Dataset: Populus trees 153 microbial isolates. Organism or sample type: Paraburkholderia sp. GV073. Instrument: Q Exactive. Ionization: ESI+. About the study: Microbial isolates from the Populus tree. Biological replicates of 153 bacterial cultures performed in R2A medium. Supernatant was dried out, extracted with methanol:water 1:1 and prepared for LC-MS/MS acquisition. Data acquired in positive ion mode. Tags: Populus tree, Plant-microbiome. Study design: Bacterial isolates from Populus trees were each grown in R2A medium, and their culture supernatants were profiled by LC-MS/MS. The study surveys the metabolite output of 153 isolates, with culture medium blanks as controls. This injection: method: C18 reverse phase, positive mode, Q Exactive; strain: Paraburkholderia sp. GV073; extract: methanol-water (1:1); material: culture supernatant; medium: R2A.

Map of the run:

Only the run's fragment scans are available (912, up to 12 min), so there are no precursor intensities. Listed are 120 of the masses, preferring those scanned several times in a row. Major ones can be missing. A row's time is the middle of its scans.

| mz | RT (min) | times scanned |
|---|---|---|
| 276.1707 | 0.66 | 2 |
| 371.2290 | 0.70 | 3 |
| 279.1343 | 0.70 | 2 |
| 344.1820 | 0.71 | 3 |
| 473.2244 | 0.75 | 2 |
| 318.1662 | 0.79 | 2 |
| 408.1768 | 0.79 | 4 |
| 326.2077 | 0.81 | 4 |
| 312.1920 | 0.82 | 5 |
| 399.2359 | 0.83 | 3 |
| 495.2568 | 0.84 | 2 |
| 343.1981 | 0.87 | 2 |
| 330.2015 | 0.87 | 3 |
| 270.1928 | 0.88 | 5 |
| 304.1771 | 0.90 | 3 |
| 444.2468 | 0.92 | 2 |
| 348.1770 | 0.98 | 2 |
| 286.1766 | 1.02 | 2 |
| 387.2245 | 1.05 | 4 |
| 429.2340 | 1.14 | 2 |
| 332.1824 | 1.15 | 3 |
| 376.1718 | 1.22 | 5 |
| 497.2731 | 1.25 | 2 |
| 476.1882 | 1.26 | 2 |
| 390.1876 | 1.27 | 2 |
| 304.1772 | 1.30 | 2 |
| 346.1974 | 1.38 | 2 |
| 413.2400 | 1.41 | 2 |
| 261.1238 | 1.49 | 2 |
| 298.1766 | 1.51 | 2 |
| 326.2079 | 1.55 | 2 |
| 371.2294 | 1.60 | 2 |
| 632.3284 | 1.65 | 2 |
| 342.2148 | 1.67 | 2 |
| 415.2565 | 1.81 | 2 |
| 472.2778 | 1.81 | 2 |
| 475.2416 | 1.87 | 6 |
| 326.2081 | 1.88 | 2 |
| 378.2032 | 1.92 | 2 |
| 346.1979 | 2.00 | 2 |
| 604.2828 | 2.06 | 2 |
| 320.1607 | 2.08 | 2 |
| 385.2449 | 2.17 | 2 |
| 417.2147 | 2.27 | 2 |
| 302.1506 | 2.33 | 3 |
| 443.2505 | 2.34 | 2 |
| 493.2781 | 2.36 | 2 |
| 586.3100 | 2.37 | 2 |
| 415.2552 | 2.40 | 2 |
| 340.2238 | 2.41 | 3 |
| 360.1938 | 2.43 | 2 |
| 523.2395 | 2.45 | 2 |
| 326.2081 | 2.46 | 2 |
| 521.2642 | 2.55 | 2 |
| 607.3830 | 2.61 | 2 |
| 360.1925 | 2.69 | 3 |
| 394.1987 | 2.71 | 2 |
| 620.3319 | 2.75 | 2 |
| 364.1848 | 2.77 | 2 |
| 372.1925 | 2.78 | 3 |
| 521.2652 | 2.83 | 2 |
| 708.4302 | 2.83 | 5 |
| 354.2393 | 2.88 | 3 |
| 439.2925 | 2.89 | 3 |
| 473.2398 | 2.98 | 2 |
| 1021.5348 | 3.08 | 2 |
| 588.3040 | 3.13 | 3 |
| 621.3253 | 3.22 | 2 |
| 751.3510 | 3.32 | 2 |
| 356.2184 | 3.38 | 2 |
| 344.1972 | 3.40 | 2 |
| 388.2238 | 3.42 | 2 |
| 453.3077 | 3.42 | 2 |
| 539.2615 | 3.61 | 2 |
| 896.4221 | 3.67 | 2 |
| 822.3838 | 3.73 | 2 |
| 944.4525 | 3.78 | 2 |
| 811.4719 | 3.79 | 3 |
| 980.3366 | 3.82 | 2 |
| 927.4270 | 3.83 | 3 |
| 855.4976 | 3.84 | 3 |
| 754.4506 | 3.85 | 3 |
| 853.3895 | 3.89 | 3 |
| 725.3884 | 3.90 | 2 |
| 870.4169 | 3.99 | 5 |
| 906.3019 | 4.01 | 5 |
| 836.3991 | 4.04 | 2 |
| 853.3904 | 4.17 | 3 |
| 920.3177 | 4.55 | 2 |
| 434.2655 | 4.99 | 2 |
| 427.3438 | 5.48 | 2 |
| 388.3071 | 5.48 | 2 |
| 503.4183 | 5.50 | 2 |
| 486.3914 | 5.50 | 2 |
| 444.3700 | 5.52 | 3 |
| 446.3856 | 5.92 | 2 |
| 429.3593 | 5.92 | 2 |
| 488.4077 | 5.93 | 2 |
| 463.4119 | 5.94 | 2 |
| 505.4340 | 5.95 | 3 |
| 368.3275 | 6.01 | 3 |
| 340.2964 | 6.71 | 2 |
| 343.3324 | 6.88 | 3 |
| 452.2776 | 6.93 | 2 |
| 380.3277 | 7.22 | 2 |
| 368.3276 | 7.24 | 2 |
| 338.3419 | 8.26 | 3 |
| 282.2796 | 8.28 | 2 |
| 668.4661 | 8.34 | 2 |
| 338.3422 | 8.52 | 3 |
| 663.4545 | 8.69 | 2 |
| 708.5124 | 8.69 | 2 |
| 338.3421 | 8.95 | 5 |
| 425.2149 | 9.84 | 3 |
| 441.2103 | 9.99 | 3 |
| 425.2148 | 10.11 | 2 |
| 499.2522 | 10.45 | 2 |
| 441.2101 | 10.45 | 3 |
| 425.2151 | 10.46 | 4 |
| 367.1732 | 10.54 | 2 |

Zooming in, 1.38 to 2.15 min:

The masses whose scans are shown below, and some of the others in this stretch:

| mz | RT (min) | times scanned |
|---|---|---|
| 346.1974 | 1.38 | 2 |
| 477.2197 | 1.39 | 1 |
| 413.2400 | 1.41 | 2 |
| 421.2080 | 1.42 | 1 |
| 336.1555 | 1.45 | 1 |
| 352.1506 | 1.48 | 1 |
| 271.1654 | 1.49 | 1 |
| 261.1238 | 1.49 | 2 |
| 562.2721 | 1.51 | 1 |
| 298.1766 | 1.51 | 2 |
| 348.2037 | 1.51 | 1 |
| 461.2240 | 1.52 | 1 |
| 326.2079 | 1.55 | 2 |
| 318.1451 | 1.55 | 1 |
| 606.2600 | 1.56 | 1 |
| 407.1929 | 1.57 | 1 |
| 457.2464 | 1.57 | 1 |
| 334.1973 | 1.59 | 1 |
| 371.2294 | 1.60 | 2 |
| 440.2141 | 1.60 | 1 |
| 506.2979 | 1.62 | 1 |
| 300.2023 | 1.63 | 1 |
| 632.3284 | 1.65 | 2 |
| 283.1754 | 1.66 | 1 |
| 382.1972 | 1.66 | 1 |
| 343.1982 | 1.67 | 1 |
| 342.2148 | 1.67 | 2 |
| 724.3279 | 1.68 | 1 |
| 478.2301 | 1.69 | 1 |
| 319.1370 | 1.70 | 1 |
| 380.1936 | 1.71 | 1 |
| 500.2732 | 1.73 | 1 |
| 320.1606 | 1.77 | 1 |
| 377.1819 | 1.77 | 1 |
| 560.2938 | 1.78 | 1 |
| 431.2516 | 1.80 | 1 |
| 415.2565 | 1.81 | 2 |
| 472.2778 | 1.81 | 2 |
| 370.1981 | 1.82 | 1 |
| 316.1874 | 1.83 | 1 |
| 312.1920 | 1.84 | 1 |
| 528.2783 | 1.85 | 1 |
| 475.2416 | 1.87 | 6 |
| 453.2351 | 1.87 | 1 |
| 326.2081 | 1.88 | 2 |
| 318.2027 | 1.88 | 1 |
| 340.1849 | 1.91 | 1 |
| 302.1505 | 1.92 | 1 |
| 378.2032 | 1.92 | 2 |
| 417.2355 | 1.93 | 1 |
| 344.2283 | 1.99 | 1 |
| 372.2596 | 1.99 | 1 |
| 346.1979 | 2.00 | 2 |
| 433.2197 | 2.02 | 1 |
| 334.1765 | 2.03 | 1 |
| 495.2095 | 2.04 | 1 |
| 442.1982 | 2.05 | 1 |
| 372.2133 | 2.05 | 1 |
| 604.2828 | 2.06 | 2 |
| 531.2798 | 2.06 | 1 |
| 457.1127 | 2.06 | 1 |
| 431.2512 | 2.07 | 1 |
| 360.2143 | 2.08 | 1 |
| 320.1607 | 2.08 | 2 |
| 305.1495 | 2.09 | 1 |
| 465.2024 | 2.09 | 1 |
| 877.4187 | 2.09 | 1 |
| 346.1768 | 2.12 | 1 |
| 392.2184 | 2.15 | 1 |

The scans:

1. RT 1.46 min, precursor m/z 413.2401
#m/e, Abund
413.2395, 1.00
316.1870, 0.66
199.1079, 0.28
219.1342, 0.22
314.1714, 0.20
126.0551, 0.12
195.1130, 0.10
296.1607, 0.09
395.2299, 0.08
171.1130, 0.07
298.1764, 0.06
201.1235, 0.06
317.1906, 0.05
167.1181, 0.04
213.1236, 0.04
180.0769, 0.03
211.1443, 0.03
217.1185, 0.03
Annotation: Ion C19H33N4O6+, likely [M+H]+ of C19H32N4O6; structure open.
Candidates for C19H32N4O6 [M+H]+, with the chance of each:
  CC(C)C(NC(=O)C(NC(=O)C1CCCN1C(=O)C1CCCN1)C(C)O)C(=O)O (in silico): 20%
  other: 80%
Peak formulas, by exact mass:
  m/z 126.0551 C6H8NO2+
  m/z 167.1181 C9H15N2O+
  m/z 171.1130 C8H15N2O2+
  m/z 180.0769 C8H10N3O2+
  m/z 195.1130 C10H15N2O2+
  m/z 199.1079 C9H15N2O3+
  m/z 201.1235 C9H17N2O3+
  m/z 211.1443 C11H19N2O2+
  m/z 213.1236 C10H17N2O3+
  m/z 217.1185 C9H17N2O4+
  m/z 219.1342 C9H19N2O4+
  m/z 296.1607 C14H22N3O4+
  m/z 298.1764 C14H24N3O4+
  m/z 314.1714 C14H24N3O5+ (loss of C5H9NO)
  m/z 316.1870 C14H26N3O5+ (loss of C5H7NO)
  m/z 395.2299 C19H31N4O5+ (loss of H2O)
  m/z 413.2395 precursor

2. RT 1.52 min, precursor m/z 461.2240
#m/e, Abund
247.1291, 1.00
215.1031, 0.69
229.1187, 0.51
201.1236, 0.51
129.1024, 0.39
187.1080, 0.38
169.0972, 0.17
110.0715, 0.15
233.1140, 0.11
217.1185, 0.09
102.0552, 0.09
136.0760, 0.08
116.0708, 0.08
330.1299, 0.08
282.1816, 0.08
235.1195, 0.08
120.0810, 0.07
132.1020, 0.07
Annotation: Ion C19H33N4O9+, likely [M+H]+ of C19H32N4O9; structure open.
Peak formulas, by exact mass:
  m/z 102.0552 C4H8NO2+
  m/z 110.0715 C5H8N3+
  m/z 116.0708 C5H10NO2+
  m/z 120.0810 C8H10N+
  m/z 132.1020 C6H14NO2+
  m/z 136.0760 C8H10NO+
  m/z 169.0972 C8H13N2O2+
  m/z 187.1080 C8H15N2O3+
  m/z 201.1236 C9H17N2O3+
  m/z 215.1031 C9H15N2O4+
  m/z 217.1185 C9H17N2O4+
  m/z 229.1187 C10H17N2O4+
  m/z 233.1140 C9H17N2O5+
  m/z 235.1195 C11H15N4O2+
  m/z 247.1291 C10H19N2O5+
  m/z 282.1816 C14H24N3O3+
  m/z 330.1299 C13H20N3O7+

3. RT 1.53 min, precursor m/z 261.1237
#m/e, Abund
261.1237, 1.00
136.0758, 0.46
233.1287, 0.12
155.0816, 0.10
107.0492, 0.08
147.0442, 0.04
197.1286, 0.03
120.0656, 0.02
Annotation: C14H16N2O3, [M+H]+: cyclo(tyrosyl-prolyl) or an isomer (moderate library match). O=C1C(Cc2ccc(O)cc2)N=C(O)C2CCCN12.
Peak formulas, by exact mass:
  m/z 107.0492 C7H7O+
  m/z 136.0758 C8H10NO+
  m/z 147.0442 C9H7O2+
  m/z 155.0816 C7H11N2O2+
  m/z 233.1287 C13H17N2O2+ (loss of CO)
  m/z 261.1237 precursor

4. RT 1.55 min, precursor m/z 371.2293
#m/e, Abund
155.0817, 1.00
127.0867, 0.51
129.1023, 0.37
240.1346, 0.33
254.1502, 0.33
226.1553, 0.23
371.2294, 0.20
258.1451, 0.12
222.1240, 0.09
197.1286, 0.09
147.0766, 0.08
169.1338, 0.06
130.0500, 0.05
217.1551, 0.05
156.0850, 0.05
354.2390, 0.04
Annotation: Ion C17H31N4O5+, likely [M+H]+ of C17H30N4O5; structure open.
Peak formulas, by exact mass:
  m/z 127.0867 C6H11N2O+
  m/z 130.0500 C5H8NO3+
  m/z 147.0766 C5H11N2O3+
  m/z 155.0817 C7H11N2O2+
  m/z 169.1338 C9H17N2O+
  m/z 197.1286 C10H17N2O2+
  m/z 217.1551 C10H21N2O3+
  m/z 222.1240 C11H16N3O2+
  m/z 226.1553 C11H20N3O2+
  m/z 240.1346 C11H18N3O3+
  m/z 254.1502 C12H20N3O3+
  m/z 258.1451 C11H20N3O4+
  m/z 371.2294 precursor

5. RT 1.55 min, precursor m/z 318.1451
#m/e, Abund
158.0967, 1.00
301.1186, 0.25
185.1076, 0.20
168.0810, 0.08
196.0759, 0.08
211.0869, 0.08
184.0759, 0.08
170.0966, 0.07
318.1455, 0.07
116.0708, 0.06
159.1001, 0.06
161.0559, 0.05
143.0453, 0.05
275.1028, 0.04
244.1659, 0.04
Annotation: Ion C16H20N3O4+, likely [M+H]+ of C16H19N3O4; structure open. Class: Harmala alkaloids.
Candidates for C16H19N3O4 [M+H]+, with the chance of each:
  CC1NC(C(=O)NC(CO)C(=O)O)Cc2c1[nH]c1ccccc21 (in silico): 14%
  other: 86%
Peak formulas, by exact mass:
  m/z 116.0708 C5H10NO2+
  m/z 143.0453 C5H7N2O3+
  m/z 158.0967 C11H12N+
  m/z 161.0559 C5H9N2O4+
  m/z 168.0810 C12H10N+
  m/z 170.0966 C12H12N+
  m/z 184.0759 C12H10NO+
  m/z 185.1076 C12H13N2+
  m/z 196.0759 C13H10NO+
  m/z 211.0869 C13H11N2O+
  m/z 275.1028 C14H15N2O4+ (loss of C2H5N)
  m/z 301.1186 C16H17N2O4+ (loss of NH3)
  m/z 318.1455 precursor

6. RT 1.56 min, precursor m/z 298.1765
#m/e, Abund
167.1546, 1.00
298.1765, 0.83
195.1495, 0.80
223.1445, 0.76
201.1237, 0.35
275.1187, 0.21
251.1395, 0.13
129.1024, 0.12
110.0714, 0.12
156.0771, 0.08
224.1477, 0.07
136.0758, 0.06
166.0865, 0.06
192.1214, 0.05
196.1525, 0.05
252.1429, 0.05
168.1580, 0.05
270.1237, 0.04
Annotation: Tentative composition C14H24N3O4+.
Peak formulas, by exact mass:
  m/z 110.0714 C5H8N3+
  m/z 136.0758 C8H10NO+
  m/z 156.0771 C6H10N3O2+
  m/z 166.0865 C9H12NO2+
  m/z 167.1546 C10H19N2+
  m/z 195.1495 C11H19N2O+
  m/z 201.1237 C9H17N2O3+ (loss of C5H7NO)
  m/z 223.1445 C12H19N2O2+ (loss of C2H5NO2)
  m/z 251.1395 C13H19N2O3+ (loss of CH5NO)
  m/z 298.1765 precursor

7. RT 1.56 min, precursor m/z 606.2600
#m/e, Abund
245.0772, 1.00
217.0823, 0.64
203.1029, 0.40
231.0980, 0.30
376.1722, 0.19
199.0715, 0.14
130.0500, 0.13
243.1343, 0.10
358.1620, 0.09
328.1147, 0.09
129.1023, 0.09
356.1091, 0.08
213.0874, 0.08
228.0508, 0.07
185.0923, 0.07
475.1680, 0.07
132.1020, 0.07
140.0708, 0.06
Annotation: Ion C24H40N5O13+, likely [M+H]+ of C24H39N5O13; structure open.
Peak formulas, by exact mass:
  m/z 130.0500 C5H8NO3+
  m/z 132.1020 C6H14NO2+
  m/z 140.0708 C7H10NO2+
  m/z 185.0923 C8H13N2O3+
  m/z 199.0715 C8H11N2O4+
  m/z 203.1029 C8H15N2O4+
  m/z 213.0874 C9H13N2O4+
  m/z 217.0823 C8H13N2O5+
  m/z 228.0508 C9H10NO6+
  m/z 231.0980 C9H15N2O5+
  m/z 243.1343 C11H19N2O4+
  m/z 245.0772 C9H13N2O6+
  m/z 328.1147 C13H18N3O7+
  m/z 356.1091 C14H18N3O8+
  m/z 358.1620 C15H24N3O7+
  m/z 376.1722 C15H26N3O8+
  m/z 475.1680 C18H27N4O11+

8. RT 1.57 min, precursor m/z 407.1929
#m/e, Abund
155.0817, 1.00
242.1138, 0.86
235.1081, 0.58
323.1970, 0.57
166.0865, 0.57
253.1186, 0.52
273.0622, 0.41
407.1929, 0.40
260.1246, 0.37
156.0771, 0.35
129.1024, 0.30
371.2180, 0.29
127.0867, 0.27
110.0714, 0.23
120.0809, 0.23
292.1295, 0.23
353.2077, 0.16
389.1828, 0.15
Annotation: Ion C19H27N4O6+, likely [M+H]+ of C19H26N4O6; structure open.
Peak formulas, by exact mass:
  m/z 110.0714 C5H8N3+
  m/z 120.0809 C8H10N+
  m/z 127.0867 C6H11N2O+
  m/z 155.0817 C7H11N2O2+
  m/z 156.0771 C6H10N3O2+
  m/z 166.0865 C9H12NO2+
  m/z 235.1081 C12H15N2O3+
  m/z 242.1138 C10H16N3O4+
  m/z 253.1186 C12H17N2O4+
  m/z 260.1246 C10H18N3O5+
  m/z 292.1295 C14H18N3O4+
  m/z 323.1970 C17H27N2O4+ (loss of C2N2O2)
  m/z 389.1828 C19H25N4O5+ (loss of H2O)
  m/z 407.1929 precursor

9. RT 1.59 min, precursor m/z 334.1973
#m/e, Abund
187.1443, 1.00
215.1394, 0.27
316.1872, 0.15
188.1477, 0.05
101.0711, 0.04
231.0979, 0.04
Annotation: Ion C14H28N3O6+, likely [M+H]+ of C14H27N3O6; structure open.
Candidates for C14H27N3O6 [M+H]+, with the chance of each:
  Thr-Leu-Thr, CC(C)CC(NC(=O)C(N)C(C)O)C(=O)NC(C(=O)O)C(C)O: 19%
  Thr-Ile-Thr, CCC(C)C(NC(=O)C(N)C(C)O)C(=O)NC(C(=O)O)C(C)O: 11%
  other: 70%
Peak formulas, by exact mass:
  m/z 101.0711 C4H9N2O+
  m/z 187.1443 C9H19N2O2+
  m/z 215.1394 C10H19N2O3+
  m/z 231.0979 C9H15N2O5+
  m/z 316.1872 C14H26N3O5+ (loss of H2O)

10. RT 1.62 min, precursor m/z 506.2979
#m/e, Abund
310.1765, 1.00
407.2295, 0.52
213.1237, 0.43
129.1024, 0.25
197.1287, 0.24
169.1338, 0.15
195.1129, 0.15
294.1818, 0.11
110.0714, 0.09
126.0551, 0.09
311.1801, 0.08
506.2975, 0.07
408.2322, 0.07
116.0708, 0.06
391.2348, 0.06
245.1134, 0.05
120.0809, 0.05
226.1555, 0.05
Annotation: Ion C25H40N5O6+, likely [M+H]+ of C25H39N5O6; structure open. Class: Polypeptides.
Candidates for C25H39N5O6 [M+H]+, with the chance of each:
  CC(C)C(N)C(=O)N1CCCC1C(=O)N1CCCC1C(=O)N1CCCC1C(=O)N1CCCC1C(=O)O (in silico): 20%
  other: 80%
Peak formulas, by exact mass:
  m/z 110.0714 C5H8N3+
  m/z 116.0708 C5H10NO2+
  m/z 120.0809 C8H10N+
  m/z 126.0551 C6H8NO2+
  m/z 169.1338 C9H17N2O+
  m/z 195.1129 C10H15N2O2+
  m/z 197.1287 C10H17N2O2+
  m/z 213.1237 C10H17N2O3+
  m/z 226.1555 C11H20N3O2+
  m/z 245.1134 C10H17N2O5+
  m/z 294.1818 C15H24N3O3+
  m/z 310.1765 C15H24N3O4+
  m/z 391.2348 C20H31N4O4+
  m/z 407.2295 C20H31N4O5+ (loss of C5H9NO)
  m/z 506.2975 precursor

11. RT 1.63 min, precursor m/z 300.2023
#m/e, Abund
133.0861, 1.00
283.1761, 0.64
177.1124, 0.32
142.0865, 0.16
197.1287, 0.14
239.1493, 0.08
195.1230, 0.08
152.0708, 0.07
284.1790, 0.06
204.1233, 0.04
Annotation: Best structure, with high confidence: Hexaethylene glycol, OCCOCCOCCOCCOCCOCCO (C12H26O7, [M+NH4]+).
Candidates for C12H26O7 [M+NH4]+, with the chance of each:
  Hexaethylene glycol, OCCOCCOCCOCCOCCOCCO: 95%
  other: 5%
Peak formulas, by exact mass:
  m/z 133.0861 C6H13O3+ (piece *CCOCCOCCO)
  m/z 152.0708 C8H10NO2+
  m/z 195.1230 C8H19O5+ (piece *OCCOCCOCCOCCO)
  m/z 204.1233 C9H18NO4+
  m/z 239.1493 C10H23O6+ (piece *OCCOCCOCCOCCOCCO)
  m/z 283.1761 C12H27O7+ (loss of NH3)

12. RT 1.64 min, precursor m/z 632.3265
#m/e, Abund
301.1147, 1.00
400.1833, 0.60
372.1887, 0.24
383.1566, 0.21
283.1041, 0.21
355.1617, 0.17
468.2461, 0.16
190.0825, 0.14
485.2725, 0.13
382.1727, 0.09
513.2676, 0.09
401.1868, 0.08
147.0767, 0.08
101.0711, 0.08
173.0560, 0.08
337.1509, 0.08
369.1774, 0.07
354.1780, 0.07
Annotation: Ion C26H46N7O11+, likely [M+H]+ of C26H45N7O11; structure open.
Peak formulas, by exact mass:
  m/z 101.0711 C4H9N2O+
  m/z 147.0767 C5H11N2O3+
  m/z 173.0560 C6H9N2O4+
  m/z 190.0825 C6H12N3O4+
  m/z 283.1041 C11H15N4O5+
  m/z 301.1147 C11H17N4O6+
  m/z 354.1780 C15H24N5O5+
  m/z 355.1617 C15H23N4O6+
  m/z 372.1887 C15H26N5O6+
  m/z 382.1727 C16H24N5O6+
  m/z 400.1833 C16H26N5O7+
  m/z 513.2676 C22H37N6O8+

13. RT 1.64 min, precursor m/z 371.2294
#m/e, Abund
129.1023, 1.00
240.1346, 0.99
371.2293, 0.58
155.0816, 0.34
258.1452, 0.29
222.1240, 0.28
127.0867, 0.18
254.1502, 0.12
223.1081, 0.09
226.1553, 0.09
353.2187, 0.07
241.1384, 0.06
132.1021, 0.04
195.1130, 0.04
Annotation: Ion C17H31N4O5+, likely [M+H]+ of C17H30N4O5; structure open.
Peak formulas, by exact mass:
  m/z 127.0867 C6H11N2O+
  m/z 132.1021 C6H14NO2+
  m/z 155.0816 C7H11N2O2+
  m/z 195.1130 C10H15N2O2+
  m/z 222.1240 C11H16N3O2+
  m/z 223.1081 C11H15N2O3+
  m/z 226.1553 C11H20N3O2+
  m/z 240.1346 C11H18N3O3+
  m/z 254.1502 C12H20N3O3+
  m/z 258.1452 C11H20N3O4+
  m/z 353.2187 C17H29N4O4+ (loss of H2O)
  m/z 371.2293 precursor

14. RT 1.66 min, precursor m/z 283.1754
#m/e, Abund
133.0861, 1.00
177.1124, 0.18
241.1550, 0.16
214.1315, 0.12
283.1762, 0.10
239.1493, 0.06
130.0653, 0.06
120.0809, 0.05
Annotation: Elutes with scan 11, and the two masses fit one molecule, C12H26O7, as [M+NH4]+ there and [M+H]+ here. Tentatively Hexaethylene glycol, OCCOCCOCCOCCOCCOCCO (C12H26O7, [M+H]+).
Candidates for C12H26O7 [M+H]+, with the chance of each:
  Hexaethylene glycol, OCCOCCOCCOCCOCCOCCO: 63%
  other: 37%
Peak formulas, by exact mass:
  m/z 133.0861 C6H13O3+
  m/z 177.1124 C8H17O4+
  m/z 239.1493 C10H23O6+ (loss of C2H4O)
  m/z 283.1762 precursor

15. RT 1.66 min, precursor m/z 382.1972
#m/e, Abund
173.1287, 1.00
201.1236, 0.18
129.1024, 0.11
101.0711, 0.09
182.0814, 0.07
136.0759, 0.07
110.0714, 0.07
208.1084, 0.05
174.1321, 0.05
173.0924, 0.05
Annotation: Ion C18H28N3O6+, likely [M+H]+ of C18H27N3O6; structure open.
Candidates for C18H27N3O6 [M+H]+, with the chance of each:
  Thr-Val-Tyr, CC(C)C(NC(=O)C(N)C(C)O)C(=O)NC(Cc1ccc(O)cc1)C(=O)O: 50%
  other: 50%
Peak formulas, by exact mass:
  m/z 101.0711 C4H9N2O+
  m/z 110.0714 C5H8N3+
  m/z 136.0759 C8H10NO+
  m/z 173.0924 C7H13N2O3+
  m/z 173.1287 C8H17N2O2+
  m/z 182.0814 C9H12NO3+
  m/z 201.1236 C9H17N2O3+
  m/z 208.1084 C10H14N3O2+

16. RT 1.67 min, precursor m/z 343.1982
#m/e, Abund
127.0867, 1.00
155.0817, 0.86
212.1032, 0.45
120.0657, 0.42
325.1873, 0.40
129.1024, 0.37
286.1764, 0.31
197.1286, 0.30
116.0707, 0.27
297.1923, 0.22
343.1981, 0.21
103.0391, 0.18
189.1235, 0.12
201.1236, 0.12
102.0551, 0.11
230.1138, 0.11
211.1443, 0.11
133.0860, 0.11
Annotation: Ion C15H27N4O5+, likely [M+H]+ of C15H26N4O5; structure open.
Peak formulas, by exact mass:
  m/z 102.0551 C4H8NO2+
  m/z 103.0391 C4H7O3+
  m/z 116.0707 C5H10NO2+
  m/z 120.0657 C4H10NO3+
  m/z 127.0867 C6H11N2O+
  m/z 133.0860 C6H13O3+
  m/z 155.0817 C7H11N2O2+
  m/z 189.1235 C8H17N2O3+
  m/z 197.1286 C10H17N2O2+
  m/z 201.1236 C9H17N2O3+
  m/z 211.1443 C11H19N2O2+
  m/z 212.1032 C9H14N3O3+
  m/z 230.1138 C9H16N3O4+
  m/z 286.1764 C13H24N3O4+ (loss of C2H3NO)
  m/z 297.1923 C14H25N4O3+ (loss of CH2O2)
  m/z 325.1873 C15H25N4O4+ (loss of H2O)
  m/z 343.1981 precursor

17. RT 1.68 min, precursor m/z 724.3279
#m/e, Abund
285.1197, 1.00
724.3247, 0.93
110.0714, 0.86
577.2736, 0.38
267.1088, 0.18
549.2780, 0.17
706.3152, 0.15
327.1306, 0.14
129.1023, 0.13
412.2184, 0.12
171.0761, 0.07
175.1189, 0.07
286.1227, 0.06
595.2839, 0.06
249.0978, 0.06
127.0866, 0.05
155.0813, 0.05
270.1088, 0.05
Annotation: Formula candidates: C36H44F2N7O7+, score 0.46; C33H45F3N7O8+, score 0.46. Small ions: 171.0761 C7H11N2O3+, 127.0866 C6H11N2O+, 110.0714 C5H8N3+.

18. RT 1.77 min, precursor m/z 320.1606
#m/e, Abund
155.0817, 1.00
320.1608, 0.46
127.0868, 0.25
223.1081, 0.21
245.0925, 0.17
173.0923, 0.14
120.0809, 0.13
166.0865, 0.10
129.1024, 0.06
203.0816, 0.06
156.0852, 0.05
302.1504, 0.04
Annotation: Ion formula C16H22N3O4+; adduct and structure open. Possibly formed in the source.
Peak formulas, by exact mass:
  m/z 120.0809 C8H10N+
  m/z 127.0868 C6H11N2O+
  m/z 155.0817 C7H11N2O2+
  m/z 166.0865 C9H12NO2+
  m/z 173.0923 C7H13N2O3+
  m/z 203.0816 C11H11N2O2+
  m/z 223.1081 C11H15N2O3+ (loss of C5H7NO)
  m/z 245.0925 C13H13N2O3+ (loss of C3H9NO)
  m/z 302.1504 C16H20N3O3+ (loss of H2O)
  m/z 320.1608 precursor

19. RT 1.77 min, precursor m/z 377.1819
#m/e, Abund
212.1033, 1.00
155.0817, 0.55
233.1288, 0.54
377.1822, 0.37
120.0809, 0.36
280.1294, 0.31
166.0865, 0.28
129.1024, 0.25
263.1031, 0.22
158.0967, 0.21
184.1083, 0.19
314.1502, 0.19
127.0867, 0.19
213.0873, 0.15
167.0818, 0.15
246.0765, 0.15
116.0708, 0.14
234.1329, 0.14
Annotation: Ion C18H25N4O5+, likely [M+H]+ of C18H24N4O5; structure open.
Candidates for C18H24N4O5 [M+H]+, with the chance of each:
  O=C(CNC(=O)C1CCCN1)NCC(=O)NC(Cc1ccccc1)C(=O)O: 20%
  Pro-Asn-Phe, NC(=O)CC(NC(=O)C1CCCN1)C(=O)NC(Cc1ccccc1)C(=O)O: 7%
  other: 73%
Peak formulas, by exact mass:
  m/z 116.0708 C5H10NO2+
  m/z 120.0809 C8H10N+
  m/z 127.0867 C6H11N2O+
  m/z 155.0817 C7H11N2O2+
  m/z 158.0967 C11H12N+
  m/z 166.0865 C9H12NO2+
  m/z 167.0818 C8H11N2O2+
  m/z 184.1083 C8H14N3O2+
  m/z 212.1033 C9H14N3O3+
  m/z 213.0873 C9H13N2O4+
  m/z 233.1288 C13H17N2O2+
  m/z 246.0765 C13H12NO4+
  m/z 263.1031 C13H15N2O4+
  m/z 280.1294 C13H18N3O4+ (loss of C5H7NO)
  m/z 314.1502 C17H20N3O3+ (loss of CH5NO2)
  m/z 377.1822 precursor

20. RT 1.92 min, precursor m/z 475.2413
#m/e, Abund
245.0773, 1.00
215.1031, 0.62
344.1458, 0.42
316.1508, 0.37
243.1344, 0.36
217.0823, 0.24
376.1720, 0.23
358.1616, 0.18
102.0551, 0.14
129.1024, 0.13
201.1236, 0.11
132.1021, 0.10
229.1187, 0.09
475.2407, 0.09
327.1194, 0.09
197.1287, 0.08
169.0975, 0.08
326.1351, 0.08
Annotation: Ion C20H35N4O9+, likely [M+H]+ of C20H34N4O9; structure open.
Peak formulas, by exact mass:
  m/z 102.0551 C4H8NO2+
  m/z 132.1021 C6H14NO2+
  m/z 169.0975 C8H13N2O2+
  m/z 197.1287 C10H17N2O2+
  m/z 201.1236 C9H17N2O3+
  m/z 215.1031 C9H15N2O4+
  m/z 217.0823 C8H13N2O5+
  m/z 229.1187 C10H17N2O4+
  m/z 243.1344 C11H19N2O4+
  m/z 245.0773 C9H13N2O6+
  m/z 316.1508 C13H22N3O6+
  m/z 326.1351 C14H20N3O6+
  m/z 327.1194 C14H19N2O7+
  m/z 344.1458 C14H22N3O7+
  m/z 358.1616 C15H24N3O7+
  m/z 376.1720 C15H26N3O8+ (loss of C5H9NO)
  m/z 475.2407 precursor

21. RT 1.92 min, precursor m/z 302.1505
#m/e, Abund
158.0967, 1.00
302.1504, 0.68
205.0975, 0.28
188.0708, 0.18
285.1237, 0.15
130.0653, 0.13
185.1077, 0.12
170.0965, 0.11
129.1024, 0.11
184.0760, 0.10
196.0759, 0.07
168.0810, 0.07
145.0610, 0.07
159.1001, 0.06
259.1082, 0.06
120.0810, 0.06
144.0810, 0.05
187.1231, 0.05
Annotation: Ion C16H20N3O3+, likely [M+H]+ of C16H19N3O3; structure open.
Peak formulas, by exact mass:
  m/z 120.0810 C8H10N+
  m/z 130.0653 C9H8N+
  m/z 144.0810 C10H10N+
  m/z 145.0610 C5H9N2O3+
  m/z 158.0967 C11H12N+
  m/z 168.0810 C12H10N+
  m/z 170.0965 C12H12N+
  m/z 184.0760 C12H10NO+
  m/z 185.1077 C12H13N2+
  m/z 187.1231 C12H15N2+
  m/z 188.0708 C11H10NO2+
  m/z 196.0759 C13H10NO+
  m/z 205.0975 C11H13N2O2+ (loss of C5H7NO)
  m/z 259.1082 C14H15N2O3+ (loss of C2H5N)
  m/z 285.1237 C16H17N2O3+ (loss of NH3)
  m/z 302.1504 precursor

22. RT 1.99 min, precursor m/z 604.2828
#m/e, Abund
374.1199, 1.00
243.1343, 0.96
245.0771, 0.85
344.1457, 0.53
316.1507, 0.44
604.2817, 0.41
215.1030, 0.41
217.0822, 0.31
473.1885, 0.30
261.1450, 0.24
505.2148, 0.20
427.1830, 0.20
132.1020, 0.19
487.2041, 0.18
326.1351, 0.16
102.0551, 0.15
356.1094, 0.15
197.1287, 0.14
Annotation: Ion C25H42N5O12+, likely [M+H]+ of C25H41N5O12; structure open.
Peak formulas, by exact mass:
  m/z 102.0551 C4H8NO2+
  m/z 132.1020 C6H14NO2+
  m/z 197.1287 C10H17N2O2+
  m/z 215.1030 C9H15N2O4+
  m/z 217.0822 C8H13N2O5+
  m/z 243.1343 C11H19N2O4+
  m/z 245.0771 C9H13N2O6+
  m/z 261.1450 C11H21N2O5+
  m/z 316.1507 C13H22N3O6+
  m/z 326.1351 C14H20N3O6+
  m/z 344.1457 C14H22N3O7+
  m/z 356.1094 C14H18N3O8+
  m/z 374.1199 C14H20N3O9+
  m/z 473.1885 C19H29N4O10+
  m/z 487.2041 C20H31N4O10+
  m/z 505.2148 C20H33N4O11+ (loss of C5H9NO)
  m/z 604.2817 precursor

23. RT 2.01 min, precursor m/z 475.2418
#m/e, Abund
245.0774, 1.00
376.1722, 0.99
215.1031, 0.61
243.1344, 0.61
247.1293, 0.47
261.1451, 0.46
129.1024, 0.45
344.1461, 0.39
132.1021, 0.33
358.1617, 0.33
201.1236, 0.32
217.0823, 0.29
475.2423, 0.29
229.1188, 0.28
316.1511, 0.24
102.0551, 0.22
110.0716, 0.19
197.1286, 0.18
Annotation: Ion C20H35N4O9+, likely [M+H]+ of C20H34N4O9; structure open.
Peak formulas, by exact mass:
  m/z 102.0551 C4H8NO2+
  m/z 110.0716 C5H8N3+
  m/z 132.1021 C6H14NO2+
  m/z 197.1286 C10H17N2O2+
  m/z 201.1236 C9H17N2O3+
  m/z 215.1031 C9H15N2O4+
  m/z 217.0823 C8H13N2O5+
  m/z 229.1188 C10H17N2O4+
  m/z 243.1344 C11H19N2O4+
  m/z 245.0774 C9H13N2O6+
  m/z 247.1293 C10H19N2O5+
  m/z 261.1451 C11H21N2O5+
  m/z 316.1511 C13H22N3O6+
  m/z 344.1461 C14H22N3O7+
  m/z 358.1617 C15H24N3O7+
  m/z 376.1722 C15H26N3O8+ (loss of C5H9NO)
  m/z 475.2423 precursor

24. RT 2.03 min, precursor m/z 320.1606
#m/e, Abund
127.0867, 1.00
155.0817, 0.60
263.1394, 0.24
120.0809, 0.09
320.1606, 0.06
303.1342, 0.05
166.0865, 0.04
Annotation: Likely Gly-Pro-Phe, NCC(=O)N1CCCC1C(=O)NC(Cc1ccccc1)C(=O)O or a close isomer (C16H21N3O4, [M+H]+).
Peak formulas, by exact mass:
  m/z 120.0809 C8H10N+
  m/z 127.0867 C6H11N2O+
  m/z 155.0817 C7H11N2O2+
  m/z 166.0865 C9H12NO2+
  m/z 263.1394 C14H19N2O3+ (loss of C2H3NO)
  m/z 303.1342 C16H19N2O4+ (loss of NH3)
  m/z 320.1606 precursor

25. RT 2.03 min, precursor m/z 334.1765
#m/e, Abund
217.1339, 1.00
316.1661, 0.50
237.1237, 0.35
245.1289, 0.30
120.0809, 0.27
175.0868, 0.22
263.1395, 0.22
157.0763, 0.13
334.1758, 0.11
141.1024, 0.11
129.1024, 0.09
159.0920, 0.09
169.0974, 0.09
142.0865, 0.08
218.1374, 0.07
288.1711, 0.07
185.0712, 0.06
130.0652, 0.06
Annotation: [M+H]+ of C17H23N3O4; a weak lead is Pro-Phe-Ala, CC(NC(=O)C(Cc1ccccc1)NC(=O)C1CCCN1)C(=O)O or something close to it.
Candidates for C17H23N3O4 [M+H]+, with the chance of each:
  Pro-Phe-Ala, CC(NC(=O)C(Cc1ccccc1)NC(=O)C1CCCN1)C(=O)O: 36%
  other: 64%
Peak formulas, by exact mass:
  m/z 120.0809 C8H10N+
  m/z 130.0652 C9H8N+
  m/z 141.1024 C7H13N2O+
  m/z 142.0865 C7H12NO2+
  m/z 157.0763 C10H9N2+
  m/z 159.0920 C10H11N2+
  m/z 169.0974 C8H13N2O2+
  m/z 175.0868 C10H11N2O+
  m/z 185.0712 C11H9N2O+
  m/z 217.1339 C13H17N2O+
  m/z 237.1237 C12H17N2O3+ (loss of C5H7NO)
  m/z 245.1289 C14H17N2O2+ (loss of C3H7NO2)
  m/z 263.1395 C14H19N2O3+ (loss of C3H5NO)
  m/z 288.1711 C16H22N3O2+ (loss of CH2O2)
  m/z 316.1661 C17H22N3O3+ (loss of H2O)
  m/z 334.1758 precursor

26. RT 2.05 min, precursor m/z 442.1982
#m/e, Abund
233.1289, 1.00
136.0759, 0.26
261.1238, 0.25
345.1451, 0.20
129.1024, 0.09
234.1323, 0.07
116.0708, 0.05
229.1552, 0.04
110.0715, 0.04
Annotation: [M+H]+ of C23H27N3O6; a weak lead is Pro-Tyr-Tyr, O=C(O)C(Cc1ccc(O)cc1)NC(=O)C(Cc1ccc(O)cc1)NC(=O)C1CCCN1 or something close to it.
Candidates for C23H27N3O6 [M+H]+, with the chance of each:
  Pro-Tyr-Tyr, O=C(O)C(Cc1ccc(O)cc1)NC(=O)C(Cc1ccc(O)cc1)NC(=O)C1CCCN1: 38%
  other: 62%
Peak formulas, by exact mass:
  m/z 110.0715 C5H8N3+
  m/z 116.0708 C5H10NO2+
  m/z 136.0759 C8H10NO+
  m/z 229.1552 C11H21N2O3+
  m/z 233.1289 C13H17N2O2+
  m/z 261.1238 C14H17N2O3+
  m/z 345.1451 C18H21N2O5+ (loss of C5H7NO)

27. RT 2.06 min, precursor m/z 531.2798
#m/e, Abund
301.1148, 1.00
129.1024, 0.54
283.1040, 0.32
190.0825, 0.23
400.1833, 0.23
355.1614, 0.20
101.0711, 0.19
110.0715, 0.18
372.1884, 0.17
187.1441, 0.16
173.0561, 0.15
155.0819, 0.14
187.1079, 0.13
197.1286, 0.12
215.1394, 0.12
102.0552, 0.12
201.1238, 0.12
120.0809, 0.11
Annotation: Ion C22H39N6O9+, likely [M+H]+ of C22H38N6O9; structure open. This scan alone may not settle the call.
Peak formulas, by exact mass:
  m/z 101.0711 C4H9N2O+
  m/z 102.0552 C4H8NO2+
  m/z 110.0715 C5H8N3+
  m/z 120.0809 C8H10N+
  m/z 155.0819 C7H11N2O2+
  m/z 173.0561 C6H9N2O4+
  m/z 187.1079 C8H15N2O3+
  m/z 187.1441 C9H19N2O2+
  m/z 190.0825 C6H12N3O4+
  m/z 197.1286 C10H17N2O2+
  m/z 201.1238 C9H17N2O3+
  m/z 215.1394 C10H19N2O3+
  m/z 283.1040 C11H15N4O5+
  m/z 301.1148 C11H17N4O6+
  m/z 355.1614 C15H23N4O6+
  m/z 372.1884 C15H26N5O6+
  m/z 400.1833 C16H26N5O7+

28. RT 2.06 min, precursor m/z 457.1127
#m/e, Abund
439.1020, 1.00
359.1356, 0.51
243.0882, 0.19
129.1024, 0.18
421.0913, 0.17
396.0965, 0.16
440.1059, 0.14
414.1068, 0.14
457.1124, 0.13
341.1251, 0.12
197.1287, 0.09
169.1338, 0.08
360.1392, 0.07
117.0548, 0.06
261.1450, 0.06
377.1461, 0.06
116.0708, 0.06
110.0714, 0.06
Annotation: [M+H]+ of C17H21N4O9P; a weak lead is flavin mononucleotide, Cc1cc2nc3c(O)nc(=O)nc-3n(CC(O)C(O)C(O)COP(=O)(O)O)c2cc1C or something close to it.
Candidates for C17H21N4O9P [M+H]+, with the chance of each:
  flavin mononucleotide, Cc1cc2nc3c(O)nc(=O)nc-3n(CC(O)C(O)C(O)COP(=O)(O)O)c2cc1C: 38%
  Cc1cc2nc3c(=O)[nH]c(=O)nc-3n(CC(O)C(OP(=O)(O)O)C(O)CO)c2cc1C: 5%
  Cc1ccc2c(nc3c(=O)[nH]c(=O)nc-3n2CC(O)C(O)C(O)COP(=O)(O)O)c1C: 5%
  other: 52%
Peak formulas, by exact mass:
  m/z 110.0714 C5H8N3+
  m/z 116.0708 C5H10NO2+
  m/z 117.0548 C5H9O3+
  m/z 169.1338 C9H17N2O+
  m/z 197.1287 C10H17N2O2+
  m/z 243.0882 C12H11N4O2+
  m/z 341.1251 C15H22N2O5P+
  m/z 359.1356 C17H19N4O5+ (loss of H3PO4)
  m/z 377.1461 C17H21N4O6+ (loss of HPO3)
  m/z 396.0965 C16H19N3O7P+ (loss of CH3NO2)
  m/z 414.1068 C16H21N3O8P+ (loss of HNCO)
  m/z 421.0913 C17H18N4O7P+ (loss of 2 H2O)
  m/z 439.1020 C17H20N4O8P+ (loss of H2O)
  m/z 457.1124 precursor

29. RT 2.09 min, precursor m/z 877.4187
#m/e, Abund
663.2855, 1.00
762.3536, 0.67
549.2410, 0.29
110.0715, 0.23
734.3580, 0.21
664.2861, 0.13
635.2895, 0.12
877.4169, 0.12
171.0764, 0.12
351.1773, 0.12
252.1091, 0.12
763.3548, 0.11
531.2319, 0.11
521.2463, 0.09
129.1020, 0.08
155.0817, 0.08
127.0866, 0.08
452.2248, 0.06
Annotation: Tentative composition C37H57N12O13+.
Peak formulas, by exact mass:
  m/z 110.0715 C5H8N3+
  m/z 127.0866 C6H11N2O+
  m/z 155.0817 C7H11N2O2+
  m/z 171.0764 C7H11N2O3+
  m/z 252.1091 C10H14N5O3+
  m/z 734.3580 C31H48N11O10+
  m/z 877.4169 precursor

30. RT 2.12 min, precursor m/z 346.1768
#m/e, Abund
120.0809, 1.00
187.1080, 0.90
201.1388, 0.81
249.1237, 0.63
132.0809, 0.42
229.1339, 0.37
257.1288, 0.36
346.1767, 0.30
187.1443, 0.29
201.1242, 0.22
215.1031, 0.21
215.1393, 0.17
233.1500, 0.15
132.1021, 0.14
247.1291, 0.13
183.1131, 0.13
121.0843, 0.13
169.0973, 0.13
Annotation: Tentative composition C18H24N3O4+. This ion alone may not settle the call.
Peak formulas, by exact mass:
  m/z 120.0809 C8H10N+
  m/z 132.0809 C9H10N+
  m/z 132.1021 C6H14NO2+
  m/z 169.0973 C8H13N2O2+
  m/z 183.1131 C9H15N2O2+
  m/z 187.1080 C8H15N2O3+
  m/z 187.1443 C9H19N2O2+
  m/z 201.1242 C9H17N2O3+
  m/z 201.1388 C13H17N2+
  m/z 215.1031 C9H15N2O4+
  m/z 215.1393 C10H19N2O3+
  m/z 229.1339 C14H17N2O+
  m/z 249.1237 C13H17N2O3+ (loss of C5H7NO)
  m/z 257.1288 C15H17N2O2+ (loss of C3H7NO2)
  m/z 346.1767 precursor

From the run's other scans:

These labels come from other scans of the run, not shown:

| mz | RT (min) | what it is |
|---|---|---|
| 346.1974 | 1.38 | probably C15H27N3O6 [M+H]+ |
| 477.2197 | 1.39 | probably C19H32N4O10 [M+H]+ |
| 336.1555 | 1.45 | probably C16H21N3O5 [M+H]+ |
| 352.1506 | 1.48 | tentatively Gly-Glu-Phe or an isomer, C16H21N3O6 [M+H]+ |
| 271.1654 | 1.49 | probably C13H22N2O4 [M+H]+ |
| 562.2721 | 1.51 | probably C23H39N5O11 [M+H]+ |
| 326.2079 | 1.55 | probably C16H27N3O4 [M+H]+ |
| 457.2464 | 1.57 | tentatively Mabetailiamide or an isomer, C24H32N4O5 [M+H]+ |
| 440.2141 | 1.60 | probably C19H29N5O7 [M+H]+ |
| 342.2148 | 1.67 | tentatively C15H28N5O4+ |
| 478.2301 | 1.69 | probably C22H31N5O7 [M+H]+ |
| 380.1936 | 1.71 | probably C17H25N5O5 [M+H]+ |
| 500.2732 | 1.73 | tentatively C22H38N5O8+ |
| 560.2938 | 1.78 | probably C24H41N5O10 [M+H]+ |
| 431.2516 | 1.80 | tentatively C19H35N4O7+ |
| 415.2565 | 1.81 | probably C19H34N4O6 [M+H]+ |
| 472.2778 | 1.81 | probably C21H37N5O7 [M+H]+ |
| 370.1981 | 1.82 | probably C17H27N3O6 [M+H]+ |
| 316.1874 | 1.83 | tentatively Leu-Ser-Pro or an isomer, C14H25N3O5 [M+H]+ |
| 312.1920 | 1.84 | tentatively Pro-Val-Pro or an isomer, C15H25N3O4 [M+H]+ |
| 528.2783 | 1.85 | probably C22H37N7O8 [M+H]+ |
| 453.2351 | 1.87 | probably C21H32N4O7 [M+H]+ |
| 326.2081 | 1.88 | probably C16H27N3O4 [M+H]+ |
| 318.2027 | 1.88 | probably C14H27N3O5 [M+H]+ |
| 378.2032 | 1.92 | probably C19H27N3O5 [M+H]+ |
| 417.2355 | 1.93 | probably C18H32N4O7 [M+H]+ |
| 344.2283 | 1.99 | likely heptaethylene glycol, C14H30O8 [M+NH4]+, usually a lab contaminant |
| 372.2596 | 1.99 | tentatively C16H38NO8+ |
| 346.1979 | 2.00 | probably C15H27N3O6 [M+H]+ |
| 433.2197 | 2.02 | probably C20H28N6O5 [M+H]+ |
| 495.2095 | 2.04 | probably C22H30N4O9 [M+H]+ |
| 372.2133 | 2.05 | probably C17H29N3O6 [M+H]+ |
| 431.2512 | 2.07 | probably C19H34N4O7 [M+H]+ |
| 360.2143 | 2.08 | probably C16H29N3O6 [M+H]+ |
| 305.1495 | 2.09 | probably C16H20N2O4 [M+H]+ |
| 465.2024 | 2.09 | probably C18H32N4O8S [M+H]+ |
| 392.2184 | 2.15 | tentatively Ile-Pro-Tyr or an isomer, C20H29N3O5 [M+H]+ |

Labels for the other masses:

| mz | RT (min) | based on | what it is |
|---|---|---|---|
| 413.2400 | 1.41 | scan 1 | probably C19H32N4O6 [M+H]+ |
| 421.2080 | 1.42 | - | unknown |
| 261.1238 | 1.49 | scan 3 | tentatively cyclo(tyrosyl-prolyl) or an isomer, C14H16N2O3 [M+H]+ |
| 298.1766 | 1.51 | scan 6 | tentatively C14H24N3O4+ |
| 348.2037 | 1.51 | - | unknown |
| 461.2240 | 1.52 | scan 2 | probably C19H32N4O9 [M+H]+ |
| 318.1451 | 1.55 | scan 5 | probably C16H19N3O4 [M+H]+ |
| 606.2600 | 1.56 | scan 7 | probably C24H39N5O13 [M+H]+ |
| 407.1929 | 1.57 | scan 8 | probably C19H26N4O6 [M+H]+ |
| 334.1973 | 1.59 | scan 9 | probably C14H27N3O6 [M+H]+ |
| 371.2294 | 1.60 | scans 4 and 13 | probably C17H30N4O5 [M+H]+ |
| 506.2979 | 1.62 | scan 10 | probably C25H39N5O6 [M+H]+ |
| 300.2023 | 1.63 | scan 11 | Hexaethylene glycol, C12H26O7 [M+NH4]+, usually a lab contaminant |
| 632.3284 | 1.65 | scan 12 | probably C26H45N7O11 [M+H]+ |
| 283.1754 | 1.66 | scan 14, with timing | probably [M+H]+ of the molecule that gives 300.2023 (Hexaethylene glycol), usually a lab contaminant |
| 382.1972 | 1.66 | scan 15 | probably C18H27N3O6 [M+H]+ |
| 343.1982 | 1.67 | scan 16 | probably C15H26N4O5 [M+H]+ |
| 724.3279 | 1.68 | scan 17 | unknown |
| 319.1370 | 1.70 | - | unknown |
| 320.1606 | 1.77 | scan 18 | C16H22N3O4+ |
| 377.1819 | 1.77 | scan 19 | probably C18H24N4O5 [M+H]+ |
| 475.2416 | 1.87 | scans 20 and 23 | probably C20H34N4O9 [M+H]+ |
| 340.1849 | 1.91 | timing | probably [M+Na]+ of the molecule that gives 318.2027 (C14H27N3O5) |
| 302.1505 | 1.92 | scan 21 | probably C16H19N3O3 [M+H]+ |
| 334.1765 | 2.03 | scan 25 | tentatively Pro-Phe-Ala or an isomer, C17H23N3O4 [M+H]+ |
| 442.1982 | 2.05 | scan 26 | tentatively Pro-Tyr-Tyr or an isomer, C23H27N3O6 [M+H]+ |
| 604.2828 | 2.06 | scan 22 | probably C25H41N5O12 [M+H]+ |
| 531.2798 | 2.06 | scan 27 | probably C22H38N6O9 [M+H]+ |
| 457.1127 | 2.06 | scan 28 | tentatively flavin mononucleotide or an isomer, C17H21N4O9P [M+H]+ |
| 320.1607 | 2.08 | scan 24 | likely Gly-Pro-Phe or an isomer, C16H21N3O4 [M+H]+ |
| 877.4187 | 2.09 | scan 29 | tentatively C37H57N12O13+ |
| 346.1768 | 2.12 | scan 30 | tentatively C18H24N3O4+ |

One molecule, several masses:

- At 1.63 min, 2 masses probably come from one molecule, Hexaethylene glycol (C12H26O7), usually a lab contaminant: 300.2023 [M+NH4]+ and 283.1754 [M+H]+.
- At 1.88 min, 2 masses probably come from one molecule, C14H27N3O5: 318.2027 [M+H]+ and 340.1849 [M+Na]+.